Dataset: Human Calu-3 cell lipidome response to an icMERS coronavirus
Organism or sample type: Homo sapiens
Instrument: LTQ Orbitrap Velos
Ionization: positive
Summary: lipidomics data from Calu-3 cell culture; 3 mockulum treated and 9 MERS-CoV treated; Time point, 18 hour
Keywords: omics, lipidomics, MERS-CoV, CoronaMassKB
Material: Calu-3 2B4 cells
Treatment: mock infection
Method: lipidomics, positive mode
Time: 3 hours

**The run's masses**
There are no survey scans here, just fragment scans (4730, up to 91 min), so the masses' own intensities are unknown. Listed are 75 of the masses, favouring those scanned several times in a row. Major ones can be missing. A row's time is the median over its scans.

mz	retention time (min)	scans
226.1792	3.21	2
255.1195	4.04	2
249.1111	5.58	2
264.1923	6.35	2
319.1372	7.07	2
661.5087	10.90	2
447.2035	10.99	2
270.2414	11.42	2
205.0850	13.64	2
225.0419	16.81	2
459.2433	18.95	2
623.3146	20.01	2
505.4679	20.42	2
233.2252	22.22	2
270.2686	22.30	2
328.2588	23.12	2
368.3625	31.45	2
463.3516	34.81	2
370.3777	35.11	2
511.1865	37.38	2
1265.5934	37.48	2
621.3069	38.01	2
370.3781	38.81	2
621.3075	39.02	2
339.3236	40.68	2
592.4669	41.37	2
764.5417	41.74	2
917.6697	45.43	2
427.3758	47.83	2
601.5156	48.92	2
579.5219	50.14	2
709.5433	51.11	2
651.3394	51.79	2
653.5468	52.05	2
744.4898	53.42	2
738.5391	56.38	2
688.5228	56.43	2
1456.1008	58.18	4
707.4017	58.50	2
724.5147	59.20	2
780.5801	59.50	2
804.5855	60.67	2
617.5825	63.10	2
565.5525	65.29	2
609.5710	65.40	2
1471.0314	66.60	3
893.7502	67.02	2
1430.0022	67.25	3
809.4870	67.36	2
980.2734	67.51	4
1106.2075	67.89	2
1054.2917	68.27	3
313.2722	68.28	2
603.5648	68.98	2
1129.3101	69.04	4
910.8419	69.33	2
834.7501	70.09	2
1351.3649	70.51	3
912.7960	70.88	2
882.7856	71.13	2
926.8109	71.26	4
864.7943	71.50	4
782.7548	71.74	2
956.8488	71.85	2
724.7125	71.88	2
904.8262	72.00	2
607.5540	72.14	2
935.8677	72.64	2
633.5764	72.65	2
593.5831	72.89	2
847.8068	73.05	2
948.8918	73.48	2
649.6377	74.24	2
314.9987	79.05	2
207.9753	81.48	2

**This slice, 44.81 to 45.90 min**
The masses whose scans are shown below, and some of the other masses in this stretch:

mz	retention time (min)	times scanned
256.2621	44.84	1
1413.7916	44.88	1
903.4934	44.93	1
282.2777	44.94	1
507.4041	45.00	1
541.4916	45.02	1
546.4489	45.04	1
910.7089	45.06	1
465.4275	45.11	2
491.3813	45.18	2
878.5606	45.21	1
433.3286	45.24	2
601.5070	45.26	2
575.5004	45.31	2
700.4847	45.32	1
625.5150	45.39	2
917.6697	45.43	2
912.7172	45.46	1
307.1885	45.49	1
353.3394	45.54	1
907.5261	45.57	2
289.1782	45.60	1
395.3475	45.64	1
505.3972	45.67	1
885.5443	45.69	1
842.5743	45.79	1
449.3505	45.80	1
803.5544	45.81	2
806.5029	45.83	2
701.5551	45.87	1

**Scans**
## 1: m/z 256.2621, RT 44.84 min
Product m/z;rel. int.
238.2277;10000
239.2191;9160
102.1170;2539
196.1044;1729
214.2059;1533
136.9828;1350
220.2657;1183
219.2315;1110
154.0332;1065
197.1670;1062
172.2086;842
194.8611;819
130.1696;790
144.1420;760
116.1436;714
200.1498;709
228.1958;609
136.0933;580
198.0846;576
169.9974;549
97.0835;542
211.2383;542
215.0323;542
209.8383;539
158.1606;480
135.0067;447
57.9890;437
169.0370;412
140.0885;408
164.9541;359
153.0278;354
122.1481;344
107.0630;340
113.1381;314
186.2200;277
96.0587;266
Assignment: Tentative composition C16H34NO+. Some main peaks are unassigned, so the spectrum may be mixed.

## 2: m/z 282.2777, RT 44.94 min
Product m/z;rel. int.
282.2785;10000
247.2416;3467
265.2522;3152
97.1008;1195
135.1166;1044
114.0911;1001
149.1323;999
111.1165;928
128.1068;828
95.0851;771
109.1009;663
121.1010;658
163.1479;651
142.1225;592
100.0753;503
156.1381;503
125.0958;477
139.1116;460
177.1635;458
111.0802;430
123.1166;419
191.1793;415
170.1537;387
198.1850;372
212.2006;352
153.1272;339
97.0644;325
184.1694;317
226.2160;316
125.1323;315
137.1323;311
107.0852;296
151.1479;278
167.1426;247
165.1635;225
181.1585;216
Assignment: A weak lead: FA 18:1 amide, C18H35NO, [M+H]+. Confidence 0.61.
Fragment ions:
- 95.0851: C7H11+ (C11H25NO lost)
- 97.0644: C6H9O+ (C12H27N lost)
- 97.1008: C7H13+ (C11H23NO lost)
- 100.0753: C5H10NO+ (C13H26 lost)
- 107.0852: C8H11+
- 109.1009: C8H13+ (C10H23NO lost)
- 111.0802: C7H11O+ (C11H25N lost)
- 111.1165: C8H15+ (C10H21NO lost)
- 114.0911: C6H12NO+ (C12H24 lost)
- 121.1010: C9H13+
- 123.1166: C9H15+ (C9H21NO lost)
- 125.0958: C8H13O+ (C10H23N lost)
- 125.1323: C9H17+ (C9H19NO lost)
- 128.1068: C7H14NO+ (C11H22 lost)
- 135.1166: C10H15+
- 137.1323: C10H17+ (C8H19NO lost)
- 139.1116: C9H15O+ (C9H21N lost)
- 142.1225: C8H16NO+ (C10H20 lost)
- 149.1323: C11H17+
- 151.1479: C11H19+ (C7H17NO lost)
- 153.1272: C10H17O+ (C8H19N lost)
- 156.1381: C9H18NO+ (C9H18 lost)
- 165.1635: C12H21+ (C6H15NO lost)
- 167.1426: C11H19O+ (C7H17N lost)
- 170.1537: C10H20NO+ (C8H16 lost)
- 181.1585: C12H21O+ (C6H15N lost)
- 184.1694: C11H22NO+ (C7H14 lost)
- 198.1850: C12H24NO+ (C6H12 lost)
- 212.2006: C13H26NO+ (C5H10 lost)
- 226.2160: C14H28NO+ (C4H8 lost)
- 247.2416: C18H31+ (H2O + NH3 lost)
- 265.2522: C18H33O+ (NH3 lost)
- 282.2785: precursor

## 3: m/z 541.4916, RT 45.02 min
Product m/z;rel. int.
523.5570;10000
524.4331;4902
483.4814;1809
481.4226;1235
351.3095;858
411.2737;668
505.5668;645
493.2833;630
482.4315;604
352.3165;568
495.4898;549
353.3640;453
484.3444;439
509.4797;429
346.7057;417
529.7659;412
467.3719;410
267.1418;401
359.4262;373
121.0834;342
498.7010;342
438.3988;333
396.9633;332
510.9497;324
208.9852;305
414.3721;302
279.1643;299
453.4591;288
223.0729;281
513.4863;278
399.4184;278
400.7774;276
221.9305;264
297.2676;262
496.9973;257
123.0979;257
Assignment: Tentative composition C32H65N2O4+. This scan alone may not settle the call.

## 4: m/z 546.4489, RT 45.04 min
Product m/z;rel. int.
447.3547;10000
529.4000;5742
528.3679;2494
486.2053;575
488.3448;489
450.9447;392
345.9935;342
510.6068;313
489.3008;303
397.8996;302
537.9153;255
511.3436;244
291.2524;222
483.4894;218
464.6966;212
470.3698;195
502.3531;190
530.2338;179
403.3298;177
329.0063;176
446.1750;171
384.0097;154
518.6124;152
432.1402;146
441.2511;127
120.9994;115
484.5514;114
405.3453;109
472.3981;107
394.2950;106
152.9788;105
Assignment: Tentative composition C34H60NO4+. This scan alone may not settle the call. Some main peaks are unassigned, so the spectrum may be mixed.

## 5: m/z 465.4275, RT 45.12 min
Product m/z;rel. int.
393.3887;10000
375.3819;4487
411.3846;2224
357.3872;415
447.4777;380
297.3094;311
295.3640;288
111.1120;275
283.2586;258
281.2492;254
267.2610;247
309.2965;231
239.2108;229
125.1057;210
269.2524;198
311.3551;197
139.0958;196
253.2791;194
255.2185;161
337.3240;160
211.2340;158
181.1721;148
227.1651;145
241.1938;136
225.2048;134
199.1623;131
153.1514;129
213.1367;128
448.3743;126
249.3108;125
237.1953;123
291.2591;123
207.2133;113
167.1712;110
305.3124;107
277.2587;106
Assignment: Tentative composition C30H57O3+. This ion alone may not settle the call. Some main peaks are unassigned, so the spectrum may be mixed.

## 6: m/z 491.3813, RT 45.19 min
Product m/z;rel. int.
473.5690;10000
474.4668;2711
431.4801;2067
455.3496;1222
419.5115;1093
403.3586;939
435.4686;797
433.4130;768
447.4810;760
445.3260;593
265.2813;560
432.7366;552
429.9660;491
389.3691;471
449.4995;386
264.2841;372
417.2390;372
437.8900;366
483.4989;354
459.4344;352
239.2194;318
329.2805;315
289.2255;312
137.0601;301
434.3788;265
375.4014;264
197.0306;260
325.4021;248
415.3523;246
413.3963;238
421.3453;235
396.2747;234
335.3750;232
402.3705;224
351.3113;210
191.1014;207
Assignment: Tentative composition C29H51N2O4+. This scan alone may not settle the call. Some main peaks are unassigned, so the spectrum may be mixed.

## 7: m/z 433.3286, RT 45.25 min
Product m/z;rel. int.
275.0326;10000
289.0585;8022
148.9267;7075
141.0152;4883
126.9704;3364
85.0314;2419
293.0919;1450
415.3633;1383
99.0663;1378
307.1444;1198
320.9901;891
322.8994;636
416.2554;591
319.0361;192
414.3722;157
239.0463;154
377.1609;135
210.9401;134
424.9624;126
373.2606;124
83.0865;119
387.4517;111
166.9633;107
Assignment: Tentative composition C27H45O4+. This scan alone may not settle the call. Some main peaks are unassigned, so the spectrum may be mixed.

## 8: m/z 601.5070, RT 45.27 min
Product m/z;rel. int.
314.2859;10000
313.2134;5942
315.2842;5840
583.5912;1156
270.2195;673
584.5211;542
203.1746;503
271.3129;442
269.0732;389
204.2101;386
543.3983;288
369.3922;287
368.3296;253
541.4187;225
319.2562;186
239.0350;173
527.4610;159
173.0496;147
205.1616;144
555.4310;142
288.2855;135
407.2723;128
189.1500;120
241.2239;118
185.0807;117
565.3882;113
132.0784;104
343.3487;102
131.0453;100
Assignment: Tentative composition C39H67O4+. The selected precursor is its M+2 isotope peak.

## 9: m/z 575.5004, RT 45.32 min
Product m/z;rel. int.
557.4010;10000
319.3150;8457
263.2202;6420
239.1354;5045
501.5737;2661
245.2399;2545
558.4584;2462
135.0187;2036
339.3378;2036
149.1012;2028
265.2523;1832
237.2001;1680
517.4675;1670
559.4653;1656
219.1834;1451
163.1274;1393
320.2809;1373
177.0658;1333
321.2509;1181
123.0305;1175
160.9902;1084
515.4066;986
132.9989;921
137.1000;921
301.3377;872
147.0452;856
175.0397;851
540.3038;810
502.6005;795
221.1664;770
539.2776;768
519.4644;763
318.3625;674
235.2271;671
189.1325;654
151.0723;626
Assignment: Composition C37H67O4+; not identified further. This scan alone may not settle the call.

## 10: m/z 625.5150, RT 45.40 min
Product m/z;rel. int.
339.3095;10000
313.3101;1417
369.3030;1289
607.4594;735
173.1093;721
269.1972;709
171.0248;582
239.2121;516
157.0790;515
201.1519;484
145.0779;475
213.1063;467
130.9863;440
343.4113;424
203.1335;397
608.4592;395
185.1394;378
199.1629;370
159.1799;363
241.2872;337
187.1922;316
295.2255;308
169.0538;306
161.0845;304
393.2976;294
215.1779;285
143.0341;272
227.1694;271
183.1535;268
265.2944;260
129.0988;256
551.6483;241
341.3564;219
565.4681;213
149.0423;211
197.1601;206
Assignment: Composition C41H69O4+; not identified further. This scan alone may not settle the call. Some main peaks are unassigned, so the spectrum may be mixed.

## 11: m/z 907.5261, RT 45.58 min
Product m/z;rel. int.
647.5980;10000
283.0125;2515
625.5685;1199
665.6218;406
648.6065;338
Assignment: Probably PI 38:5, C47H81O13P, as [M+Na]+. This ion alone may not settle the call. Confidence 0.88.
Fragment ions:
- 647.5980: C42H79O4+

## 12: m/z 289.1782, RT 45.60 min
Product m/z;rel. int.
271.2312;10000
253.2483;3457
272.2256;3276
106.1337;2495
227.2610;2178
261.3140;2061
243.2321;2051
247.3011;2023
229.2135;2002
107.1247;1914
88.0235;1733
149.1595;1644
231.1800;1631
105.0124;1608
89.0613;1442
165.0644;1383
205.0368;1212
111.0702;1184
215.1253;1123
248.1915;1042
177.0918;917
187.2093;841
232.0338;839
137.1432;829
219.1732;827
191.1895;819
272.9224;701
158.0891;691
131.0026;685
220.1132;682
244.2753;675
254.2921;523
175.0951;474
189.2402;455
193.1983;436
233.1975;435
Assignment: Tentative composition C18H25O3+. This scan alone may not settle the call. Some main peaks are unassigned, so the spectrum may be mixed.

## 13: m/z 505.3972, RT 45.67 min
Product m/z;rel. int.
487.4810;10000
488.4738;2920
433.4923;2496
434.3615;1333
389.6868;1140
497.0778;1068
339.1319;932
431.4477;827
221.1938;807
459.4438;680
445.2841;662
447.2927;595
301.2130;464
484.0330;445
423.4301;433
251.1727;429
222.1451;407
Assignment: Tentative composition C30H53N2O4+. This scan alone may not settle the call.

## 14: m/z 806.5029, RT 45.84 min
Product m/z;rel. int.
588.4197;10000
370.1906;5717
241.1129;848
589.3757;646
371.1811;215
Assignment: C48H69N3NaO6+; most likely C48H69N3O6 as [M+Na]+. No structure assigned. This scan alone may not settle the call. Confidence 0.75.
Fragment ions:
- 370.1906: C24H24N3O+
- 588.4197: C42H54NO+

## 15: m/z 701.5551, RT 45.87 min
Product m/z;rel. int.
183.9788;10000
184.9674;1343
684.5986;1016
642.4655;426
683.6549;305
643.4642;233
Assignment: C39H78N2O6P+; most likely C39H77N2O6P as [M+H]+. No structure assigned. Confidence 0.80. Likely class: Sphingolipids. This scan alone may not settle the call.

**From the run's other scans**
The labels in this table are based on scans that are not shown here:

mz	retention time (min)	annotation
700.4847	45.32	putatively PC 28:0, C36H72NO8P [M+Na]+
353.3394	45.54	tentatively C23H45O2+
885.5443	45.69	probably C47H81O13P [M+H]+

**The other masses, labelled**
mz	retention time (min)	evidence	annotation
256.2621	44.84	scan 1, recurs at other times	tentatively C16H34NO+ (the spectrum may be mixed) (perhaps background, or a peak's tail)
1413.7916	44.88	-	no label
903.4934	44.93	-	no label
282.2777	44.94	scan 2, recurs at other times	tentatively FA 18:1 amide, C18H35NO [M+H]+, usually a lab contaminant (perhaps background, or a peak's tail)
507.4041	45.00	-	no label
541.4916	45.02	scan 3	tentatively C32H65N2O4+
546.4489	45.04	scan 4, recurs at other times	tentatively C34H60NO4+ (the spectrum may be mixed) (perhaps background, or a peak's tail)
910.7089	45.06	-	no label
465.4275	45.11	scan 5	tentatively C30H57O3+ (the spectrum may be mixed)
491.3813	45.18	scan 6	tentatively C29H51N2O4+ (the spectrum may be mixed)
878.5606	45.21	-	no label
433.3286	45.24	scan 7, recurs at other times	tentatively C27H45O4+ (the spectrum may be mixed) (perhaps background, or a peak's tail)
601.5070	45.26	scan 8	perhaps an isotope peak of C39H67O4+
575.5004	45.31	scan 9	probably C37H67O4+
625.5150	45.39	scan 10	probably C41H69O4+ (the spectrum may be mixed)
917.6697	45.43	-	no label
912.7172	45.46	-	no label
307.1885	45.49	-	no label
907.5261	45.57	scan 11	likely PI 38:5, C47H81O13P [M+Na]+
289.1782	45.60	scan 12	tentatively C18H25O3+ (the spectrum may be mixed)
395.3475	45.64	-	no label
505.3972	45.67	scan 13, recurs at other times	tentatively C30H53N2O4+ (perhaps background, or a peak's tail)
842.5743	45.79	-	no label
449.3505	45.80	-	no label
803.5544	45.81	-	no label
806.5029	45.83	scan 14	probably C48H69N3O6 [M+Na]+
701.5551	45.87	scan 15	probably C39H77N2O6P [M+H]+